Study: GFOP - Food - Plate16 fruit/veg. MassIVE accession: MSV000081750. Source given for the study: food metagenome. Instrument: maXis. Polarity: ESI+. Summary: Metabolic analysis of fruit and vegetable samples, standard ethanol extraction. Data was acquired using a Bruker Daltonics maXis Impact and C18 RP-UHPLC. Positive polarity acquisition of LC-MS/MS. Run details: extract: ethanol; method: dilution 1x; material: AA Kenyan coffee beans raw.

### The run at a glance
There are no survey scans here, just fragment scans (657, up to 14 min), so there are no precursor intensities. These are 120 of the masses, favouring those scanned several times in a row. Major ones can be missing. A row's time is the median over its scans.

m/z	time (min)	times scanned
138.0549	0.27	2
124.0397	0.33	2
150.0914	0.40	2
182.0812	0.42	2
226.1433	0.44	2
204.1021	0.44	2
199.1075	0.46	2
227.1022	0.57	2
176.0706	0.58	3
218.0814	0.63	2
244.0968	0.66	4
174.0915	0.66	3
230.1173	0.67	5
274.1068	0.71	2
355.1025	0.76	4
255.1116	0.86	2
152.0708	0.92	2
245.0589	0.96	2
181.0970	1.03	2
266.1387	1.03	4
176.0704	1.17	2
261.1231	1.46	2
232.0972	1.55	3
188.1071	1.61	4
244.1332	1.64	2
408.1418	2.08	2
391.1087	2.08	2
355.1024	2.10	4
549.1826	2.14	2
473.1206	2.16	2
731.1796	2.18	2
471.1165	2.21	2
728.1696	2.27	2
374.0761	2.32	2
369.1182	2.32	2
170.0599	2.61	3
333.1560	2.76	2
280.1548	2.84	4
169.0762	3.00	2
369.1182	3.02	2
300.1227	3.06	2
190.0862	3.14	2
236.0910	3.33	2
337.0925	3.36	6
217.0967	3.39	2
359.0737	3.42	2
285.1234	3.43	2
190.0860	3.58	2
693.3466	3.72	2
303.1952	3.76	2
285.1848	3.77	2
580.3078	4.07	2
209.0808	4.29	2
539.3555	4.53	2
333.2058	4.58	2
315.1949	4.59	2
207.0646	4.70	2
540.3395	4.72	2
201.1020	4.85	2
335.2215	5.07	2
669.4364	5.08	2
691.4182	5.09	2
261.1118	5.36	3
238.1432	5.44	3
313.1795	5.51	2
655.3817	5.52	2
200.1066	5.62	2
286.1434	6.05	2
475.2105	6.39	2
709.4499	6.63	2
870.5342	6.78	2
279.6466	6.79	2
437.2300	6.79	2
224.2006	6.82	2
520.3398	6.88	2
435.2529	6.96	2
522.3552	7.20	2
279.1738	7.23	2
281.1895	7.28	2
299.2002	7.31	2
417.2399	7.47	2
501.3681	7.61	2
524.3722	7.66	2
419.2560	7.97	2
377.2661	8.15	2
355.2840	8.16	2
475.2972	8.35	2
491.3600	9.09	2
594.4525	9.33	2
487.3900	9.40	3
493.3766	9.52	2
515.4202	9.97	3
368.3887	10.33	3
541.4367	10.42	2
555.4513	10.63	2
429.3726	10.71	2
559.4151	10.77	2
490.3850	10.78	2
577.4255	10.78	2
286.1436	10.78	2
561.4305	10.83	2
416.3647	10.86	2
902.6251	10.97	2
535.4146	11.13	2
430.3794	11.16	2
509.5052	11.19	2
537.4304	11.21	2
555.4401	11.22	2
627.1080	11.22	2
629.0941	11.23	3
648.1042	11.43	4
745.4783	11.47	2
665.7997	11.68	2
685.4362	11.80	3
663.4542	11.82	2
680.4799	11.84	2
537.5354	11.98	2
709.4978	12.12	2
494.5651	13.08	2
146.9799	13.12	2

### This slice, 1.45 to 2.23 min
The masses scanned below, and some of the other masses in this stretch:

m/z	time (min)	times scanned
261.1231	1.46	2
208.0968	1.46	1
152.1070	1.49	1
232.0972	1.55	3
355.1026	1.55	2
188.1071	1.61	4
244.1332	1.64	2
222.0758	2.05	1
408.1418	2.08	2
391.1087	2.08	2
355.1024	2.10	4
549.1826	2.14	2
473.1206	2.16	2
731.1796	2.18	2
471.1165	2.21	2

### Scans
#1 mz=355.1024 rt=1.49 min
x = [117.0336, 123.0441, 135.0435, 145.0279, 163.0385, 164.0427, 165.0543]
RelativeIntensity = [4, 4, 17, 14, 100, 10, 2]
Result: Putatively Chlorogenic Acid (C16H18O9, [M+H]+): O=C(C=Cc1ccc(O)c(O)c1)OC1CC(O)(C(=O)O)CC(O)C1O The isomer Cryptochlorogenic acid (O=C(C=Cc1ccc(O)c(O)c1)OC1C(O)CC(O)(C(=O)O)CC1O) fits about as well.
Assigned peaks:
  m/z 117.0336 C8H5O+
  m/z 135.0435 C8H7O2+
  m/z 145.0279 C9H5O2+
  m/z 163.0385 C9H7O3+ (C7H12O6 lost)

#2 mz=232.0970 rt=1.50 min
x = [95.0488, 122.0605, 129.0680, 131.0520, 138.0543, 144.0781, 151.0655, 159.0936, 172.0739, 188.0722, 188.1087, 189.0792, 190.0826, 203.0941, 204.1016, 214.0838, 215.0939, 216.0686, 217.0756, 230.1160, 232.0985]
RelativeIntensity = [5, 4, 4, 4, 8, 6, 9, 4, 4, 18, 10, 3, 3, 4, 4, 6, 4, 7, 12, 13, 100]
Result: Tentative composition C13H14NO3+. This spectrum alone may not be enough to confirm it.

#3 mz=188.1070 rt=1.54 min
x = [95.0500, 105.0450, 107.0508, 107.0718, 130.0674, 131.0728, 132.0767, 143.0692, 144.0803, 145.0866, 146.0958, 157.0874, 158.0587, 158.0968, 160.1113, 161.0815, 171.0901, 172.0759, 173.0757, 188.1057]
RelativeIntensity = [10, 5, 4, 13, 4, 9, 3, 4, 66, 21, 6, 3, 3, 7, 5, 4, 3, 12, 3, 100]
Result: Tentative composition C12H14NO+. This spectrum alone may not be enough to confirm it.
Assigned peaks:
  m/z 95.0500 C6H7O+ (C6H7N lost)
  m/z 131.0728 C9H9N+•
  m/z 144.0803 C10H10N+ (C2H4O lost)
  m/z 146.0958 C10H12N+ (C2H2O lost)
  m/z 158.0968 C11H12N+ (CH2O lost)
  m/z 160.1113 C11H14N+ (CO lost)
  m/z 172.0759 C11H10NO+ (CH4 lost)
  m/z 188.1057 C12H14NO+ (precursor)

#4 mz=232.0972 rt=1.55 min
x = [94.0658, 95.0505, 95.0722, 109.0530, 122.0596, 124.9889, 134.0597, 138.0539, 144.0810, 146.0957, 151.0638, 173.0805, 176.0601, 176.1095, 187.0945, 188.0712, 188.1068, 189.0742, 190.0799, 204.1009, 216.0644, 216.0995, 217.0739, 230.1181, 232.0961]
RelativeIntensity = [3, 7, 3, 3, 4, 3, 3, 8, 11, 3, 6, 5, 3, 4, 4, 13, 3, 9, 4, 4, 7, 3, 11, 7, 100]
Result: Tentative composition C13H14NO3+. This spectrum alone may not be enough to confirm it.

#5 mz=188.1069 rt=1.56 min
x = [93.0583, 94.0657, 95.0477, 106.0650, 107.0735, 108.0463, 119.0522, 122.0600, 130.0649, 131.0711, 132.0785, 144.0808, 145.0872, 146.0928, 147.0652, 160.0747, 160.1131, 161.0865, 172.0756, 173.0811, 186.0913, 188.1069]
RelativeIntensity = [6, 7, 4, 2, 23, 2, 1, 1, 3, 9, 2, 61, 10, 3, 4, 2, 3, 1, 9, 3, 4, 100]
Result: The ion is C12H14NO+.
Assigned peaks:
  m/z 94.0657 C6H8N+ (C6H6O lost)
  m/z 107.0735 C7H9N+•
  m/z 130.0649 C9H8N+ (C3H6O lost)
  m/z 144.0808 C10H10N+ (C2H4O lost)
  m/z 160.1131 C11H14N+ (CO lost)
  m/z 172.0756 C11H10NO+ (CH4 lost)
  m/z 188.1069 C12H14NO+ (precursor)

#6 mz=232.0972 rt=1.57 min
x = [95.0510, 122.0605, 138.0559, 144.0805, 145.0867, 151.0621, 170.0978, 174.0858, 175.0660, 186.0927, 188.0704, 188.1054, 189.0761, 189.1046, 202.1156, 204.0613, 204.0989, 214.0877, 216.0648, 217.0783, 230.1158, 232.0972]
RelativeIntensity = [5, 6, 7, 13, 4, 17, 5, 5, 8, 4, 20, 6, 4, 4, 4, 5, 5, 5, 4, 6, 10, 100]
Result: Tentative composition C13H14NO3+. This spectrum alone may not be enough to confirm it.

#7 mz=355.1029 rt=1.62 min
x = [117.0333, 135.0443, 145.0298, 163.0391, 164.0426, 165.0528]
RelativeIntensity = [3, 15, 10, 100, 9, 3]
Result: [M+H]+, C16H18O9, O=C(C=Cc1ccc(O)c(O)c1)OC1CC(O)(C(=O)O)CC(O)C1O, Chlorogenic Acid [level 2] The spectrum does not separate it from Cryptochlorogenic acid (O=C(C=Cc1ccc(O)c(O)c1)OC1C(O)CC(O)(C(=O)O)CC1O).
Assigned peaks:
  m/z 117.0333 C8H5O+
  m/z 135.0443 C8H7O2+
  m/z 163.0391 C9H7O3+ (C7H12O6 lost)

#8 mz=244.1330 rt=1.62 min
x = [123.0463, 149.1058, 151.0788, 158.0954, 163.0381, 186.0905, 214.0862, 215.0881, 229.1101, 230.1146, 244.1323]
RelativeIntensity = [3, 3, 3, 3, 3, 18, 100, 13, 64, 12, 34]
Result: Candidate ion formulas, none certain: C15H18NO2+ 0.81. If right, neutral C15H17NO2, [M+H]+.

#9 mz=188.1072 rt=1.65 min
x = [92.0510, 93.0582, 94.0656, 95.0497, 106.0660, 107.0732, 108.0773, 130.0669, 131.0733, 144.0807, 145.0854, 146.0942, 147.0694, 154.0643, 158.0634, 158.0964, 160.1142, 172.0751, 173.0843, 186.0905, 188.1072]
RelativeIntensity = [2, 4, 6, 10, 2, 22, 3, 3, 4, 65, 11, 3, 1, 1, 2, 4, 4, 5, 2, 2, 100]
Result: The ion is C12H14NO+.
Assigned peaks:
  m/z 94.0656 C6H8N+ (C6H6O lost)
  m/z 95.0497 C6H7O+ (C6H7N lost)
  m/z 107.0732 C7H9N+•
  m/z 144.0807 C10H10N+ (C2H4O lost)
  m/z 158.0964 C11H12N+ (CH2O lost)
  m/z 172.0751 C11H10NO+ (CH4 lost)
  m/z 188.1072 C12H14NO+ (precursor)

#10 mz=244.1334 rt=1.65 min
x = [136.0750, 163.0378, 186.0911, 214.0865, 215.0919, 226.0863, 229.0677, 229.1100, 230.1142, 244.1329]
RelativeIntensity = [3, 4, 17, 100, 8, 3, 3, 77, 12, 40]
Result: C15H18NO2+; most likely C15H17NO2 as [M+H]+. No structure assigned.
Candidates for C15H17NO2 [M+H]+, with the chance of each:
  5,8-dimethoxy-1,2,3,4-tetrahydroacridine, COc1ccc(OC)c2nc3c(cc12)CCCC3 13%
  not listed 87%
Assigned peaks:
  m/z 186.0911 C12H12NO+ (C3H6O lost)
  m/z 214.0865 C13H12NO2+ (C2H6 lost)
  m/z 229.1100 C14H15NO2+•
  m/z 244.1329 C15H18NO2+ (precursor)

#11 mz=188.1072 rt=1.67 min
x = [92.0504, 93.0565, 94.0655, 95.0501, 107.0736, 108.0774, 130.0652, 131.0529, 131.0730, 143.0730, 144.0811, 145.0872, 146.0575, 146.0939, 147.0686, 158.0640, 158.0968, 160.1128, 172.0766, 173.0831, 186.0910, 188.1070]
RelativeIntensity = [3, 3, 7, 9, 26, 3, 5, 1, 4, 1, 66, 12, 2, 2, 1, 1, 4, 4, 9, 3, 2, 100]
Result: The ion is C12H14NO+. Class: Pyridines and derivatives.
Assigned peaks:
  m/z 94.0655 C6H8N+ (C6H6O lost)
  m/z 95.0501 C6H7O+ (C6H7N lost)
  m/z 107.0736 C7H9N+•
  m/z 130.0652 C9H8N+ (C3H6O lost)
  m/z 144.0811 C10H10N+ (C2H4O lost)
  m/z 158.0968 C11H12N+ (CH2O lost)
  m/z 160.1128 C11H14N+ (CO lost)
  m/z 172.0766 C11H10NO+ (CH4 lost)
  m/z 188.1070 C12H14NO+ (precursor)

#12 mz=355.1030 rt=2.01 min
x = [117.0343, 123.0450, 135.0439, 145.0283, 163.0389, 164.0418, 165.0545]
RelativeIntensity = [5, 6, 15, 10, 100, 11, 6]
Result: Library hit: Chlorogenic Acid; C16H18O9; [M+H]+; O=C(C=Cc1ccc(O)c(O)c1)OC1CC(O)(C(=O)O)CC(O)C1O. Ambiguous: Cryptochlorogenic acid (O=C(C=Cc1ccc(O)c(O)c1)OC1C(O)CC(O)(C(=O)O)CC1O) fits too.
Assigned peaks:
  m/z 117.0343 C8H5O+
  m/z 135.0439 C8H7O2+
  m/z 145.0283 C9H5O2+
  m/z 163.0389 C9H7O3+ (C7H12O6 lost)

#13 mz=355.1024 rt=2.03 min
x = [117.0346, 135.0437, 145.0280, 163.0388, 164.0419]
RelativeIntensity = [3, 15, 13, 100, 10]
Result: Neutral formula C16H18O9 ([M+H]+); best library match Chlorogenic Acid, SMILES O=C(C=Cc1ccc(O)c(O)c1)OC1CC(O)(C(=O)O)CC(O)C1O. Could also be Cryptochlorogenic acid (O=C(C=Cc1ccc(O)c(O)c1)OC1C(O)CC(O)(C(=O)O)CC1O).
Assigned peaks:
  m/z 135.0437 C8H7O2+
  m/z 145.0280 C9H5O2+
  m/z 163.0388 C9H7O3+ (C7H12O6 lost)

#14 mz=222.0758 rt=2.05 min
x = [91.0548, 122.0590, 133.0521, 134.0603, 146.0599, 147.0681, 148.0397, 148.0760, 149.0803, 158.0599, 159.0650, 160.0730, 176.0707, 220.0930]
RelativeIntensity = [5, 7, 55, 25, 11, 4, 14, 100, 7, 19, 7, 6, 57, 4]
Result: C11H12NO4+; most likely C11H11NO4 as [M+H]+. No structure assigned.
Candidates for C11H11NO4 [M+H]+, with the chance of each:
  1-(4-hydroxyphenyl)-5-oxopyrrolidine-2-carboxylic acid, O=C(O)C1CCC(=O)N1c1ccc(O)cc1 31%
  O=C(O)C1CCc2ccc(O)cc2NC1=O 7%
  O=C1CCC(C(=O)O)c2cc(O)ccc2N1 4%
  O=C1CCC(C(=O)O)Nc2ccc(O)cc21 (in silico) 3%
  not listed 55%
Assigned peaks:
  m/z 91.0548 C7H7+ (C4H5NO4 lost)
  m/z 133.0521 C8H7NO+•
  m/z 134.0603 C8H8NO+ (C3H4O3 lost)
  m/z 146.0599 C9H8NO+ (C2H4O3 lost)
  m/z 148.0397 C8H6NO2+ (C3H6O2 lost)
  m/z 148.0760 C9H10NO+ (C2H2O3 lost)
  m/z 158.0599 C10H8NO+ (CH2O2 + H2O lost)
  m/z 176.0707 C10H10NO2+ (CH2O2 lost)

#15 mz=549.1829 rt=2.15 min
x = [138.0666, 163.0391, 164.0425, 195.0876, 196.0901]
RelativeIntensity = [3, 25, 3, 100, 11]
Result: Candidate ion formulas, none certain: C25H33N4O6S2+ 0.10.

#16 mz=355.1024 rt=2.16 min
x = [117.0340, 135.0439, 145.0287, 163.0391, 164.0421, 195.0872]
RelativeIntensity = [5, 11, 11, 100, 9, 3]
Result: [M+H]+, C16H18O9, O=C(C=Cc1ccc(O)c(O)c1)OC1CC(O)(C(=O)O)CC(O)C1O, Chlorogenic Acid [level 2] Ambiguous: Cryptochlorogenic acid (O=C(C=Cc1ccc(O)c(O)c1)OC1C(O)CC(O)(C(=O)O)CC1O) fits too.
Assigned peaks:
  m/z 117.0340 C8H5O+
  m/z 135.0439 C8H7O2+
  m/z 145.0287 C9H5O2+
  m/z 163.0391 C9H7O3+ (C7H12O6 lost)

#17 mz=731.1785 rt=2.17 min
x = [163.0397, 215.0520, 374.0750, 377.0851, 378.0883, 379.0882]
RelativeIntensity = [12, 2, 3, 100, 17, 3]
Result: The ion is C32H36NaO18+.
Assigned peaks:
  m/z 163.0397 C9H7O3+
  m/z 377.0851 C16H18NaO9+

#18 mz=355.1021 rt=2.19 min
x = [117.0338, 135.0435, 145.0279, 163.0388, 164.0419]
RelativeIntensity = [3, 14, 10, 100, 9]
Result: Level 2: Chlorogenic Acid | C16H18O9 | [M+H]+ | O=C(C=Cc1ccc(O)c(O)c1)OC1CC(O)(C(=O)O)CC(O)C1O The spectrum does not separate it from Cryptochlorogenic acid (O=C(C=Cc1ccc(O)c(O)c1)OC1C(O)CC(O)(C(=O)O)CC1O).
Assigned peaks:
  m/z 117.0338 C8H5O+
  m/z 135.0435 C8H7O2+
  m/z 145.0279 C9H5O2+
  m/z 163.0388 C9H7O3+ (C7H12O6 lost)

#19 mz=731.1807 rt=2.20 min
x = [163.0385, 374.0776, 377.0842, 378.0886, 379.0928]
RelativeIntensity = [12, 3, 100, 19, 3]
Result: The ion is C32H36NaO18+.
Assigned peaks:
  m/z 163.0385 C9H7O3+
  m/z 377.0842 C16H18NaO9+

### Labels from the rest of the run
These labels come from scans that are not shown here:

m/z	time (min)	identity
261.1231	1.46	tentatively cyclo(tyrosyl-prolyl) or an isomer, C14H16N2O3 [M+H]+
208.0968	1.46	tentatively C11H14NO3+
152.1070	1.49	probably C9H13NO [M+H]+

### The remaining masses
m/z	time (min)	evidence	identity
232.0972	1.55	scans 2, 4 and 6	tentatively C13H14NO3+
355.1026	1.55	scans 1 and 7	putatively Chlorogenic Acid or an isomer, C16H18O9 [M+H]+
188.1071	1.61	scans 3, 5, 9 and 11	tentatively C12H14NO+
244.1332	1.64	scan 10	probably C15H17NO2 [M+H]+
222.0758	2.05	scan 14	probably C11H11NO4 [M+H]+
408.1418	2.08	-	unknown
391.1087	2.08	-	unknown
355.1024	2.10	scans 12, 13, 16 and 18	putatively Chlorogenic Acid or an isomer, C16H18O9 [M+H]+
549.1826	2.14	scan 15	unknown
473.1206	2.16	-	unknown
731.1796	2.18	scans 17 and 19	C32H36NaO18+
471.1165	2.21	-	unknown